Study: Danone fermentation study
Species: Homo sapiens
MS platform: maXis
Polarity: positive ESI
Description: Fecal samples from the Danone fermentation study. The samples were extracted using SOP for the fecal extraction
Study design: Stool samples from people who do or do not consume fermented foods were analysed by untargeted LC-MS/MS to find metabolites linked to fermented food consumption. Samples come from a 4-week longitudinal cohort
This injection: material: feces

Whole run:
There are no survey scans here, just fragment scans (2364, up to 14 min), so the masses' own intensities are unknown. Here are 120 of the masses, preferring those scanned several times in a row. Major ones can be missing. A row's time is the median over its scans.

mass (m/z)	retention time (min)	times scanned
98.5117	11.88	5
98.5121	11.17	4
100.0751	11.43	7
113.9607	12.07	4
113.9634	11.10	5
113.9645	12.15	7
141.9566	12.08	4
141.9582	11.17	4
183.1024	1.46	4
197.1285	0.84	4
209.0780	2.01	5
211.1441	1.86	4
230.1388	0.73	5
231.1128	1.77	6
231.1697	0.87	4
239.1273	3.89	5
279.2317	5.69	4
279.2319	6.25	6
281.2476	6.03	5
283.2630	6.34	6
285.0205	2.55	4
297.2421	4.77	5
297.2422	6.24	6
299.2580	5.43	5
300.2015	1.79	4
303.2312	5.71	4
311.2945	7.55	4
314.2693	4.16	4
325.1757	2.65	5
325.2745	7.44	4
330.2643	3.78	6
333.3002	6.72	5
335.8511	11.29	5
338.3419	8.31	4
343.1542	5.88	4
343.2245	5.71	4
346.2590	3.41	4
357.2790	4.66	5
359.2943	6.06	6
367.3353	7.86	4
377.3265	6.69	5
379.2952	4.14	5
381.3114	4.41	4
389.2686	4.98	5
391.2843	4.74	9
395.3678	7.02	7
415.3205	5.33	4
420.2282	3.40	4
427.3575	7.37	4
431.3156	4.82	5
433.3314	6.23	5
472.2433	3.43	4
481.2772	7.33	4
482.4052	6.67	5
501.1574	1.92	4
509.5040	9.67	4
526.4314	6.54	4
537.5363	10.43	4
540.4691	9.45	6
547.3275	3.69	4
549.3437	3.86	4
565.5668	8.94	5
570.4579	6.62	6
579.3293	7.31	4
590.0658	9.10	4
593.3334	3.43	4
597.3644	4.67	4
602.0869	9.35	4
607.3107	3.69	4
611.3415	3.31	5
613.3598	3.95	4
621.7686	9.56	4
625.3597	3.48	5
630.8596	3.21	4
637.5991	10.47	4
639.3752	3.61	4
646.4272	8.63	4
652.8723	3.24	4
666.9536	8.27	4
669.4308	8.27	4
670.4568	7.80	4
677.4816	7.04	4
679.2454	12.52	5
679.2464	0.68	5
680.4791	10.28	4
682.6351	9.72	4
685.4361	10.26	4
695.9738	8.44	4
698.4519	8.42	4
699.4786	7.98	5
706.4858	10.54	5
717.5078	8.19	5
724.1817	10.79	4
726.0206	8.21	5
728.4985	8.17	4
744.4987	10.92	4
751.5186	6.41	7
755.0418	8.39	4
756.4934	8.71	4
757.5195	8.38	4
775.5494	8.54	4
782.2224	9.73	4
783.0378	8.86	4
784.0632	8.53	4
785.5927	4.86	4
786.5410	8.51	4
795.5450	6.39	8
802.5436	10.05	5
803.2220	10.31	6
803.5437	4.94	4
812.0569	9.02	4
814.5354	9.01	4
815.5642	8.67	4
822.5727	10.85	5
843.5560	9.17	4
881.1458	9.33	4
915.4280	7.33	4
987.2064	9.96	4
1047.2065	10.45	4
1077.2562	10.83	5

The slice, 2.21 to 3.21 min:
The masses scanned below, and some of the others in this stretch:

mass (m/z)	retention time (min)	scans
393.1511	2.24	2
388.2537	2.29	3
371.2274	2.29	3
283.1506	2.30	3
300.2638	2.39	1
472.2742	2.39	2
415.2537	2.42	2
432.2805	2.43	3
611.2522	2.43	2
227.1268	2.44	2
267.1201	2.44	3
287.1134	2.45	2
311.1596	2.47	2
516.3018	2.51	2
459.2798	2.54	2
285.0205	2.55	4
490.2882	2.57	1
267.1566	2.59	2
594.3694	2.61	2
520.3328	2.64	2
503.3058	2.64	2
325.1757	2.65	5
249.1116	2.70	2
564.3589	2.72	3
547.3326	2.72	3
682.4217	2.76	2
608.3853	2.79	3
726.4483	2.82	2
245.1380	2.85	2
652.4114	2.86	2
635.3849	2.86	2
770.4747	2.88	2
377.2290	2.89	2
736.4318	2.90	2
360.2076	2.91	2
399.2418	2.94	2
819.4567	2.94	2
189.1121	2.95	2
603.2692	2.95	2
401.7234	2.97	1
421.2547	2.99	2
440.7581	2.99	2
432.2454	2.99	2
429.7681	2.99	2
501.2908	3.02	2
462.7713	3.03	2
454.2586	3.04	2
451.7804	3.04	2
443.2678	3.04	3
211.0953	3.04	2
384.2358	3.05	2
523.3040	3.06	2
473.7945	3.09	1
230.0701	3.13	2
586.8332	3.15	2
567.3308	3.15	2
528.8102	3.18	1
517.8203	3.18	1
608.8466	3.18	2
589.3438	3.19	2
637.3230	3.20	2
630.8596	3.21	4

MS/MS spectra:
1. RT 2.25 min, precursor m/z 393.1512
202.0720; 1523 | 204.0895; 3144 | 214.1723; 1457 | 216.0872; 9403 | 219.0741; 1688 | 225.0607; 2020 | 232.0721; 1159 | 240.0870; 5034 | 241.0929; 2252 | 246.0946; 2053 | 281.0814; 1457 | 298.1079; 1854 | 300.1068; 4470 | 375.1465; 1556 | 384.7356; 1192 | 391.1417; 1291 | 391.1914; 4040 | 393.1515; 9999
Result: Tentatively COC(=O)NC(C(=O)OC)C(O)Cc1c(C)nc2n(C)c3nc[nH]c3c(=O)n12 (C16H20N6O6, [M+H]+). A better scan would help confirm this.
Structure candidates for C16H20N6O6 [M+H]+, most likely first:
  COC(=O)NC(C(=O)OC)C(O)Cc1c(C)nc2n(C)c3nc[nH]c3c(=O)n12: 0.61
  something else: 0.39
Fragment ions:
  m/z 202.0720 C9H8N5O+
  m/z 204.0895 C11H12N2O2+•
  m/z 216.0872 C10H10N5O+
  m/z 225.0607 C8H9N4O4+
  m/z 246.0946 C8H14N4O5+•
  m/z 393.1515 C16H21N6O6+ (precursor)

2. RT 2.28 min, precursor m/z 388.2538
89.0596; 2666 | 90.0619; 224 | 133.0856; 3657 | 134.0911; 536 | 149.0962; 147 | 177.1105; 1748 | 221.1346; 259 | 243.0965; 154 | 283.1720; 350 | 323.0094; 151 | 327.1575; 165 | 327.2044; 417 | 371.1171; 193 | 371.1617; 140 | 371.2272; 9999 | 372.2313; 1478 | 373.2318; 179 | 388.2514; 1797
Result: [M+NH4]+ of C16H34O9, probably Octaethylene glycol, OCCOCCOCCOCCOCCOCCOCCOCCO. A better scan would help confirm this.
Structure candidates for C16H34O9 [M+NH4]+, most likely first:
  Octaethylene glycol, OCCOCCOCCOCCOCCOCCOCCOCCO: 0.78
  something else: 0.22
Fragment ions:
  m/z 89.0596 C4H9O2+ (piece *CCOCCO)
  m/z 133.0856 C6H13O3+ (piece *CCOCCOCCO)
  m/z 371.2272 C16H35O9+
  m/z 388.2514 C16H38NO9+ (precursor)

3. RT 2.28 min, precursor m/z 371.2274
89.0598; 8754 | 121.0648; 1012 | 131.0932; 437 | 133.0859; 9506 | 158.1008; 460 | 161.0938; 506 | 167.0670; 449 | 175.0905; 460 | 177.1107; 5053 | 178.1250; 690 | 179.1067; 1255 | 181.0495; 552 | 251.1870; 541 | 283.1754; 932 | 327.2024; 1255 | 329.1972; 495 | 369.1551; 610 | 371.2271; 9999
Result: Elutes with scan 2, and together they fit one molecule, C16H34O9, as [M+NH4]+ there and [M+H]+ here. So this ion is probably C16H35O9+.
Fragment ions:
  m/z 89.0598 C4H9O2+
  m/z 121.0648 C8H9O+
  m/z 133.0859 C6H13O3+
  m/z 179.1067 C11H15O2+
  m/z 181.0495 C9H9O4+
  m/z 283.1754 C12H27O7+
  m/z 371.2271 C16H35O9+ (precursor)

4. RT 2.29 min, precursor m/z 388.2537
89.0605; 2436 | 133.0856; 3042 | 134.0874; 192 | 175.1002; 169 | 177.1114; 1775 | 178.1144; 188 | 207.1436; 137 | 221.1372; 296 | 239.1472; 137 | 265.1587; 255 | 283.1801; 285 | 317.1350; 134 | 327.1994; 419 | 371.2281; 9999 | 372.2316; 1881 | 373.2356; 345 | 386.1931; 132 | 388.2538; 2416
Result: Tentative composition C16H38NO9+. A better scan would help confirm this.

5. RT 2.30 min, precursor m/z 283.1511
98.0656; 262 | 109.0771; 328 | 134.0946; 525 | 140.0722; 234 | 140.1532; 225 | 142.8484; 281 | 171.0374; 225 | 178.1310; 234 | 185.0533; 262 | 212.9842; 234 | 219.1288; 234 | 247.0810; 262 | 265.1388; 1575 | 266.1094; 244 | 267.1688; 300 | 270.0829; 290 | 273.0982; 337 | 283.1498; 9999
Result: Tentative composition C13H24NaO5+. This ion alone may not settle the call.

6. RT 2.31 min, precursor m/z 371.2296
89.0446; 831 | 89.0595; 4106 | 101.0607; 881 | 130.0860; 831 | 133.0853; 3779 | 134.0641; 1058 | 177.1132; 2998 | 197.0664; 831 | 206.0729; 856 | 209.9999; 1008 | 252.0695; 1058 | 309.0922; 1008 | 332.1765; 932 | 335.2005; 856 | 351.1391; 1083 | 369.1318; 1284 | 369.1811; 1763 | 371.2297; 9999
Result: Elutes with scan 2, and the two masses fit one molecule, C16H34O9, as [M+NH4]+ there and [M+H]+ here. From this scan alone: By mass alone: 133.0853 C6H13O3+, 130.0860 C6H12NO2+, 89.0595 C4H9O2+. Possible markers: 133.0853 (polyethylene glycol unit), 89.0595 (polyethylene glycol unit).

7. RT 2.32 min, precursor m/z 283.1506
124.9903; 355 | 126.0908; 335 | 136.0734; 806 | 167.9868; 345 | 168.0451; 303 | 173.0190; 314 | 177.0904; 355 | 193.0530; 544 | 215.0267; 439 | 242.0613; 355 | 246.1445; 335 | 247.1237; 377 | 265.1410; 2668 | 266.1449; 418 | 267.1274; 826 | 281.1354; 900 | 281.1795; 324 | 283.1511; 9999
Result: By mass alone: 126.0908 C7H12NO+.

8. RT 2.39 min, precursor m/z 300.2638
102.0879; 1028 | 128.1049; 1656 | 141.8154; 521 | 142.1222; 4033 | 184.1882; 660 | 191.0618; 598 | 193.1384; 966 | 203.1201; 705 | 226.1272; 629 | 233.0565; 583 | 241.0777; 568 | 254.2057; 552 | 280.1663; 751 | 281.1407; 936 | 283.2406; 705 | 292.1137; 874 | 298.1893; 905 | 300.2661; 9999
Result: By mass alone: 142.1222 C8H16NO+.

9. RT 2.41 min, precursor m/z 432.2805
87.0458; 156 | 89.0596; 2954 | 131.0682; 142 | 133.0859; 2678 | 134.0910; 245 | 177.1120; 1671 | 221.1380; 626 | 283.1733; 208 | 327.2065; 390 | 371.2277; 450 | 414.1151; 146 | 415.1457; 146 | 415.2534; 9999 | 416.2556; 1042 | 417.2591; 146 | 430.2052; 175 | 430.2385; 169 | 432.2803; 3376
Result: [M+NH4]+ of C18H38O10, probably Nonaethylene glycol, OCCOCCOCCOCCOCCOCCOCCOCCOCCO. Likely class: Organooxygen compounds.
Structure candidates for C18H38O10 [M+NH4]+, most likely first:
  Nonaethylene glycol, OCCOCCOCCOCCOCCOCCOCCOCCOCCO: 0.87
  something else: 0.13
Fragment ions:
  m/z 89.0596 C4H9O2+ (piece *CCOCCO)
  m/z 133.0859 C6H13O3+ (piece *CCOCCOCCO)
  m/z 177.1120 C8H17O4+ (piece *CCOCCOCCOCCO)
  m/z 221.1380 C10H21O5+ (piece *CCOCCOCCOCCOCCO)
  m/z 371.2277 C16H35O9+ (piece *OCCOCCOCCOCCOCCOCCOCCOCCO)
  m/z 415.2534 C18H39O10+
  m/z 432.2803 C18H42NO10+ (precursor)

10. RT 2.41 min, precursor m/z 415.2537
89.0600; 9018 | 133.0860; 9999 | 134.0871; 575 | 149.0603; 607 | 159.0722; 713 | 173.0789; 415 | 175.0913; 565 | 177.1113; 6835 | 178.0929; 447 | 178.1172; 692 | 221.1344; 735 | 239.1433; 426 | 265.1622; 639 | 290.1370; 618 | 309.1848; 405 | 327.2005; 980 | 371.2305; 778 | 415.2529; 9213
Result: Appears at about the same time as scan 9, and together they fit one molecule, C18H38O10, as [M+NH4]+ there and [M+H]+ here. [M+H]+ of C18H38O10, probably Nonaethylene glycol, OCCOCCOCCOCCOCCOCCOCCOCCOCCO. A better scan would help confirm this.
Structure candidates for C18H38O10 [M+H]+, most likely first:
  Nonaethylene glycol, OCCOCCOCCOCCOCCOCCOCCOCCOCCO: 0.90
  something else: 0.10
Fragment ions:
  m/z 89.0600 C4H9O2+ (piece *CCOCCO)
  m/z 133.0860 C6H13O3+ (piece *CCOCCOCCO)
  m/z 149.0603 C9H9O2+
  m/z 177.1113 C8H17O4+ (piece *CCOCCOCCOCCO)
  m/z 327.2005 C14H31O8+ (piece *OCCOCCOCCOCCOCCOCCOCCO)
  m/z 415.2529 C18H39O10+ (precursor)

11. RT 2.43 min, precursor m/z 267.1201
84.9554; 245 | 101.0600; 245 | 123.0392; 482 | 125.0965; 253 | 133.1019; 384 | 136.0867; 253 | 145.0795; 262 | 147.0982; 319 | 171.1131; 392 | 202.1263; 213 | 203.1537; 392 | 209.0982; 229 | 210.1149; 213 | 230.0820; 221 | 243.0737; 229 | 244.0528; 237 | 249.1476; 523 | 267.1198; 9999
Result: The ion is C12H20NaO5+. This ion alone may not settle the call.

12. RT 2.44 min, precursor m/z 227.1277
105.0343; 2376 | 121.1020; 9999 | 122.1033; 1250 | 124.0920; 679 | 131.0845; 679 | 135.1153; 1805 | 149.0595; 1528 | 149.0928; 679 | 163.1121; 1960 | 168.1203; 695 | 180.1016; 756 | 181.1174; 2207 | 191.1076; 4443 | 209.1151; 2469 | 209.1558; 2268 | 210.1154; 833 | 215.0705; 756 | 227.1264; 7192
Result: Likely formula C12H18O4 ([M+H]+, ion C12H19O4+).

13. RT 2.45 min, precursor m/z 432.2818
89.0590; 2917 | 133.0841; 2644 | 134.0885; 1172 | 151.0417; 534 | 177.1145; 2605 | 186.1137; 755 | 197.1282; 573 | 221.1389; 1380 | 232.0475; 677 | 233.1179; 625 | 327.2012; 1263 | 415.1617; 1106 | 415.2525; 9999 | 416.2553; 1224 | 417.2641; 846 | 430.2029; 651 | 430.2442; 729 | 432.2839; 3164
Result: By mass alone: 89.0590 C4H9O2+. Possible markers: 89.0590 (polyethylene glycol unit).

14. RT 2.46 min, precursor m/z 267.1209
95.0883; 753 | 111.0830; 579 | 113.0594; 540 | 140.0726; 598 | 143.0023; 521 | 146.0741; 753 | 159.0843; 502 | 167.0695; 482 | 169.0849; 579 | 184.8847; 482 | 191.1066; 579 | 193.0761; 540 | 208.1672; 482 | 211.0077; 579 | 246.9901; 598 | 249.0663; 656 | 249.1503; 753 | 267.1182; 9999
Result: Tentative composition C12H20NaO5+. This ion alone may not settle the call.

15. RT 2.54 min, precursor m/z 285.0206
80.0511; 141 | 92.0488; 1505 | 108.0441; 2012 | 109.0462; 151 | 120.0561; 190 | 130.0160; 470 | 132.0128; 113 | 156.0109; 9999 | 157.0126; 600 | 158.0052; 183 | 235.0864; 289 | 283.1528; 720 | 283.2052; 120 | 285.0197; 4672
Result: [M+H]+ of C10H9ClN4O2S: Sulfachloropyridazine, Nc1ccc(S(=O)(=O)Nc2ccc(Cl)nn2)cc1. Likely class: Benzene and substituted derivatives.
Structure candidates for C10H9ClN4O2S [M+H]+, most likely first:
  Sulfachloropyridazine, Nc1ccc(S(=O)(=O)Nc2ccc(Cl)nn2)cc1: 0.91
  Sulfaclozine, Nc1ccc(S(=O)(=O)Nc2cncc(Cl)n2)cc1: 0.04
  something else: 0.05
Fragment ions:
  m/z 92.0488 C6H6N+ (piece *c1ccc(N)cc1)
  m/z 108.0441 C6H6NO+
  m/z 130.0160 C4H5ClN3+ (piece *Nc1ccc(Cl)nn1)
  m/z 156.0109 C6H6NO2S+ (piece *S(=O)(=O)c1ccc(N)cc1)
  m/z 285.0197 C10H10ClN4O2S+ (precursor)

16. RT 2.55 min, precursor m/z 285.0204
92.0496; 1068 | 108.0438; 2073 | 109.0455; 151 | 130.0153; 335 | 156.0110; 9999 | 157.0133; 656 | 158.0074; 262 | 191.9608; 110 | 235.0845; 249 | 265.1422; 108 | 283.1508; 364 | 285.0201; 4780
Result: [M+H]+ of C10H9ClN4O2S: Sulfachloropyridazine, Nc1ccc(S(=O)(=O)Nc2ccc(Cl)nn2)cc1. Likely class: Benzene and substituted derivatives.
Structure candidates for C10H9ClN4O2S [M+H]+, most likely first:
  Sulfachloropyridazine, Nc1ccc(S(=O)(=O)Nc2ccc(Cl)nn2)cc1: 0.91
  Sulfaclozine, Nc1ccc(S(=O)(=O)Nc2cncc(Cl)n2)cc1: 0.04
  something else: 0.05
Fragment ions:
  m/z 92.0496 C6H6N+ (piece *c1ccc(N)cc1)
  m/z 108.0438 C6H6NO+
  m/z 156.0110 C6H6NO2S+ (piece *S(=O)(=O)c1ccc(N)cc1)
  m/z 285.0201 C10H10ClN4O2S+ (precursor)

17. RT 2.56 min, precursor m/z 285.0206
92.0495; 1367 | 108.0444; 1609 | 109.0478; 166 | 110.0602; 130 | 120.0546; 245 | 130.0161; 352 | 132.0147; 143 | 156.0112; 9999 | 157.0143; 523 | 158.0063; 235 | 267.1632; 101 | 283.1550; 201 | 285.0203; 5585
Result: C10H9ClN4O2S, seen as [M+H]+. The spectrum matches Sulfachloropyridazine, Nc1ccc(S(=O)(=O)Nc2ccc(Cl)nn2)cc1 (MSI level 2). Alternative with the same formula: Sulfaclozine (Nc1ccc(S(=O)(=O)Nc2cncc(Cl)n2)cc1).
Fragment ions:
  m/z 92.0495 C6H6N+
  m/z 108.0444 C6H6NO+
  m/z 110.0602 C6H8NO+
  m/z 130.0161 C4H5ClN3+
  m/z 156.0112 C6H6NO2S+
  m/z 285.0203 C10H10ClN4O2S+ (precursor)

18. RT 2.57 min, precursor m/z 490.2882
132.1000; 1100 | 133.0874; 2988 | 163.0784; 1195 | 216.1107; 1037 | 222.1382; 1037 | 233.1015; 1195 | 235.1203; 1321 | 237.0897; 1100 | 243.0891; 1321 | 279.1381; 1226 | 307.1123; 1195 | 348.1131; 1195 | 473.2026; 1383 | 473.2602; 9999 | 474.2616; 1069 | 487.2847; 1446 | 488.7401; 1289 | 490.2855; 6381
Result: Losses from the precursor: NH3 to 473.2602.

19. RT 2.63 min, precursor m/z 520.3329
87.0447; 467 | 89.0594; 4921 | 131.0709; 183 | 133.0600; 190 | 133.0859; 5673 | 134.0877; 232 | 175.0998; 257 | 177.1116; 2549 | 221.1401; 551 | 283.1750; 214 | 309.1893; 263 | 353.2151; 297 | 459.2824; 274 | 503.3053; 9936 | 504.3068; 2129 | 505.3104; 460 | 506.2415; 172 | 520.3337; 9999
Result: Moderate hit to undecaethylene glycol, OCCOCCOCCOCCOCCOCCOCCOCCOCCOCCOCCO; C22H46O12 as [M+NH4]+. The formula is firmer than the structure.
Fragment ions:
  m/z 87.0447 C4H7O2+
  m/z 89.0594 C4H9O2+
  m/z 131.0709 C6H11O3+
  m/z 133.0859 C6H13O3+
  m/z 177.1116 C8H17O4+
  m/z 503.3053 C22H47O12+
  m/z 520.3337 C22H50NO12+ (precursor)

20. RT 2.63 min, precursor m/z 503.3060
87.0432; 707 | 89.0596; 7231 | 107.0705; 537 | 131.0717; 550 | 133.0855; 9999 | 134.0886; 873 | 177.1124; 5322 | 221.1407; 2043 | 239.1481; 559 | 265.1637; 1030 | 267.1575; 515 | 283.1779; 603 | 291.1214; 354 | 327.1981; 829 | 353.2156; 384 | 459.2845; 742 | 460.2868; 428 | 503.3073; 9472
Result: Comes out with scan 19, and together they fit one molecule, C22H46O12, as [M+NH4]+ there and [M+H]+ here. [M+H]+ of C22H46O12: undecaethylene glycol, OCCOCCOCCOCCOCCOCCOCCOCCOCCOCCOCCO.
Structure candidates for C22H46O12 [M+H]+, most likely first:
  undecaethylene glycol, OCCOCCOCCOCCOCCOCCOCCOCCOCCOCCOCCO: 0.95
  something else: 0.05
Fragment ions:
  m/z 87.0432 C4H7O2+
  m/z 89.0596 C4H9O2+ (piece *CCOCCO)
  m/z 107.0705 C4H11O3+ (piece *OCCOCCO)
  m/z 133.0855 C6H13O3+ (piece *CCOCCOCCO)
  m/z 177.1124 C8H17O4+ (piece *CCOCCOCCOCCO)
  m/z 239.1481 C10H23O6+ (piece *OCCOCCOCCOCCOCCO)
  m/z 265.1637 C12H25O6+ (piece *CCOCCOCCOCCOCCOCCO)
  m/z 267.1575 C15H23O4+
  m/z 503.3073 C22H47O12+ (precursor)

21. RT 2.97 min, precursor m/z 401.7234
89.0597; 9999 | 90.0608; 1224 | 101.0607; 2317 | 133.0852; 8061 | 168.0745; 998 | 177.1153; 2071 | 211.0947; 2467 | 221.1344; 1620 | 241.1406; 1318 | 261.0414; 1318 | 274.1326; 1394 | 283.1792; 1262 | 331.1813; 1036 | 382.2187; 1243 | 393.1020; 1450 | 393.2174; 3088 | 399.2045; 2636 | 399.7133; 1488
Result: By mass alone: 133.0852 C6H13O3+, 89.0597 C4H9O2+. Possible markers: 133.0852 (polyethylene glycol unit), 89.0597 (polyethylene glycol unit).

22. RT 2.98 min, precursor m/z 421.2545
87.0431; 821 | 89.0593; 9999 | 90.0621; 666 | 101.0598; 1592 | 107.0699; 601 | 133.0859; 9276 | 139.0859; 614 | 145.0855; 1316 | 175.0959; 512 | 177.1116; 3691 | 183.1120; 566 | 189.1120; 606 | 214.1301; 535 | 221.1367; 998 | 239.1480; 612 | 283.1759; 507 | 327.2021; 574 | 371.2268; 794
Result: Candidate ion formulas, none certain: C19H37N2O8+ 0.51. If C19H37N2O8+: assigned product ions: 239.1480 C10H23O6+, 189.1120 C9H17O4+, 183.1120 C9H15N2O2+, 177.1116 C8H17O4+, 175.0959 C8H15O4+, 145.0855 C7H13O3+, 139.0859 C7H11N2O+, 133.0859 C6H13O3+, 107.0699 C4H11O3+, 101.0598 C5H9O2+, 89.0593 C4H9O2+, 87.0431 C4H7O2+.

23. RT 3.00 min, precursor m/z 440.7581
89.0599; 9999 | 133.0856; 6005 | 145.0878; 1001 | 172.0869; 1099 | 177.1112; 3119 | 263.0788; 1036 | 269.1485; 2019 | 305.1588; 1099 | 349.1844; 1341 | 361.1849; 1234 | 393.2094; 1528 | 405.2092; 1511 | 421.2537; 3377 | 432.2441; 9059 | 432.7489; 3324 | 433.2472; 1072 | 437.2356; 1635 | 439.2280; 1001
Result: By mass alone: 172.0869 C10H10N3+, 133.0856 C6H13O3+, 89.0599 C4H9O2+. Possible markers: 133.0856 (polyethylene glycol unit), 89.0599 (polyethylene glycol unit).

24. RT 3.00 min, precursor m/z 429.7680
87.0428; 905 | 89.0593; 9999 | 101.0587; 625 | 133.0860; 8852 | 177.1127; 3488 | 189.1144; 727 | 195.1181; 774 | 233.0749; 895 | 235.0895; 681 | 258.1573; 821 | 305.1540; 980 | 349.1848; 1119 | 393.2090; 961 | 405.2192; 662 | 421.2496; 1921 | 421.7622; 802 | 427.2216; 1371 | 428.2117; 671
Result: By mass alone: 133.0860 C6H13O3+, 89.0593 C4H9O2+. Possible markers: 133.0860 (polyethylene glycol unit), 89.0593 (polyethylene glycol unit).

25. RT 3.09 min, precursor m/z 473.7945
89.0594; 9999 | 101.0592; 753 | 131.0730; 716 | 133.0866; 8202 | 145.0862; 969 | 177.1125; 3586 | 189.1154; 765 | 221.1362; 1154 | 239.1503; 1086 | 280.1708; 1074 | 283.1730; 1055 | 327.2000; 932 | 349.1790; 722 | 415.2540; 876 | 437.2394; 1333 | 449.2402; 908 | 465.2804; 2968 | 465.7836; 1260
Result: By mass alone: 101.0592 C5H9O2+, 89.0594 C4H9O2+. Possible markers: 89.0594 (polyethylene glycol unit).

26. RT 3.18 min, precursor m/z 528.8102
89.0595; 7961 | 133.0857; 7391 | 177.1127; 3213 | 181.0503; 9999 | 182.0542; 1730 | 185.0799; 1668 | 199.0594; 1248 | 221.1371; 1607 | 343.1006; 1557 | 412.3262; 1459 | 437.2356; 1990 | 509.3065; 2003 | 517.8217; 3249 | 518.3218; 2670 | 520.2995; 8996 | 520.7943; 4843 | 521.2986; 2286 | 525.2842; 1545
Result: By mass alone: 133.0857 C6H13O3+, 89.0595 C4H9O2+. Possible markers: 133.0857 (polyethylene glycol unit), 89.0595 (polyethylene glycol unit).

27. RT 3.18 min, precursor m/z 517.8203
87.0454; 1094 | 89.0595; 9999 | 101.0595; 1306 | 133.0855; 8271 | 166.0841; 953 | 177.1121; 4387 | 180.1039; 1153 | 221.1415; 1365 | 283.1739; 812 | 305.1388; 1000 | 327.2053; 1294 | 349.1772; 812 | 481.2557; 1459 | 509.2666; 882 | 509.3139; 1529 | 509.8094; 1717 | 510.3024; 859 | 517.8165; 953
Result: By mass alone: 133.0855 C6H13O3+, 101.0595 C5H9O2+, 89.0595 C4H9O2+. Possible markers: 133.0855 (polyethylene glycol unit), 89.0595 (polyethylene glycol unit).

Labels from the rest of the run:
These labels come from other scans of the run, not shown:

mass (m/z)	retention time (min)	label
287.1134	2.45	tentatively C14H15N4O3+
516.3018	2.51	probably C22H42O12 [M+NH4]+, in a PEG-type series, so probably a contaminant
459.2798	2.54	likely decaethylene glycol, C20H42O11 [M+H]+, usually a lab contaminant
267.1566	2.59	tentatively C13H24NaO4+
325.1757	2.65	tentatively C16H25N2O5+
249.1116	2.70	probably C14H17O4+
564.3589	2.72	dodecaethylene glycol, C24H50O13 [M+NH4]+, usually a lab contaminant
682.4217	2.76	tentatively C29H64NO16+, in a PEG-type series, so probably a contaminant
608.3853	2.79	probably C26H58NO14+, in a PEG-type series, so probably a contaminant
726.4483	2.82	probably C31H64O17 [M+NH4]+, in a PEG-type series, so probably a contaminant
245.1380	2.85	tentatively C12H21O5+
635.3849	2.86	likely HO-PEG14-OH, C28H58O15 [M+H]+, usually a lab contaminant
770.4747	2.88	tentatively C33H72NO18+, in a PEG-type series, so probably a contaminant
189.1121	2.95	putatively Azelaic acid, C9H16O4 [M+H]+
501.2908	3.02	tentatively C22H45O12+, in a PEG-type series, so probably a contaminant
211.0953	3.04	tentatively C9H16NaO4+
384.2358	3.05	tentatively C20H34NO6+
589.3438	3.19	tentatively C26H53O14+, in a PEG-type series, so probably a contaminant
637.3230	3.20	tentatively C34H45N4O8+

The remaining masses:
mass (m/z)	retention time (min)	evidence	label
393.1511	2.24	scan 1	tentatively COC(=O)NC(C(=O)OC)C(O)Cc1c(C)nc2n(C)c3nc[nH]c3c(=O)n12, C16H20N6O6 [M+H]+
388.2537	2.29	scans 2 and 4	likely Octaethylene glycol, C16H34O9 [M+NH4]+, usually a lab contaminant
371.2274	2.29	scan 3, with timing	probably [M+H]+ of the molecule that gives 388.2537 (likely Octaethylene glycol), usually a lab contaminant
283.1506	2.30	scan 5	tentatively C13H24NaO5+
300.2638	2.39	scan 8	not assigned
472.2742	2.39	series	probably a PEG-type polymer or detergent, in a series with steps of C2H4O
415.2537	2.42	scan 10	likely Nonaethylene glycol, C18H38O10 [M+H]+, usually a lab contaminant
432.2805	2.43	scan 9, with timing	probably [M+NH4]+ of the molecule that gives 415.2537 (likely Nonaethylene glycol), usually a lab contaminant
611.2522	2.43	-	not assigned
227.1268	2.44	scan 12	probably C12H18O4 [M+H]+
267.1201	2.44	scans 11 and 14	probably C12H20NaO5+
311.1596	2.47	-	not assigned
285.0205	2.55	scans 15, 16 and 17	Sulfachloropyridazine, C10H9ClN4O2S [M+H]+, often an added standard
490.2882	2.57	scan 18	not assigned
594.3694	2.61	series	probably a PEG-type polymer or detergent, in a series with steps of C2H4O
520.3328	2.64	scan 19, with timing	probably [M+NH4]+ of the molecule that gives 503.3058 (undecaethylene glycol), usually a lab contaminant
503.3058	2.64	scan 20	undecaethylene glycol, C22H46O12 [M+H]+, usually a lab contaminant
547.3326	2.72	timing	probably [M+H]+ of the molecule that gives 564.3589 (dodecaethylene glycol), usually a lab contaminant
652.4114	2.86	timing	probably [M+NH4]+ of the molecule that gives 635.3849 (likely HO-PEG14-OH), usually a lab contaminant
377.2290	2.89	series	probably a PEG-type polymer or detergent, in a series with steps of C2H4O
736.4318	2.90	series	probably a PEG-type polymer or detergent, in a series with steps of C2H4O
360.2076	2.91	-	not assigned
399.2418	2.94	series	probably a PEG-type polymer or detergent, in a series with steps of C2H4O
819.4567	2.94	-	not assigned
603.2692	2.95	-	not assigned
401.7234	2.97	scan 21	not assigned
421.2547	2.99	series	probably a PEG-type polymer or detergent, in a series with steps of C2H4O
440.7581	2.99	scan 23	not assigned
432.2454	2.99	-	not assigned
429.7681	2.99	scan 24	not assigned
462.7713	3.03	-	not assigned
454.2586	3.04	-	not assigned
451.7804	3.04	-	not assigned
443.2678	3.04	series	probably a PEG-type polymer or detergent, in a series with steps of C2H4O
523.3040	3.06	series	probably a PEG-type polymer or detergent, in a series with steps of C2H4O
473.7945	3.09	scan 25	not assigned
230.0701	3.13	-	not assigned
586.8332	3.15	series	probably a PEG-type polymer or detergent, in a series with steps of C2H4O
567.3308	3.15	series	probably a PEG-type polymer or detergent, in a series with steps of C2H4O
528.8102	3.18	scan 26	not assigned
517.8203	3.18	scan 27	not assigned
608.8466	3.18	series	probably a PEG-type polymer or detergent, in a series with steps of C2H4O
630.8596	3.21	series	probably a PEG-type polymer or detergent, in a series with steps of C2H4O

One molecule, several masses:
- At 2.29 min, 2 masses probably come from one molecule, likely Octaethylene glycol (C16H34O9), usually a lab contaminant: 388.2537 [M+NH4]+ and 371.2274 [M+H]+.
- At 2.42 min, 2 masses probably come from one molecule, likely Nonaethylene glycol (C18H38O10), usually a lab contaminant: 415.2537 [M+H]+ and 432.2805 [M+NH4]+.
- At 2.64 min, 2 masses probably come from one molecule, undecaethylene glycol (C22H46O12), usually a lab contaminant: 503.3058 [M+H]+ and 520.3328 [M+NH4]+.
- At 2.72 min, 2 masses probably come from one molecule, dodecaethylene glycol (C24H50O13), usually a lab contaminant: 564.3589 [M+NH4]+ and 547.3326 [M+H]+.
- At 2.86 min, 2 masses probably come from one molecule, likely HO-PEG14-OH (C28H58O15), usually a lab contaminant: 635.3849 [M+H]+ and 652.4114 [M+NH4]+.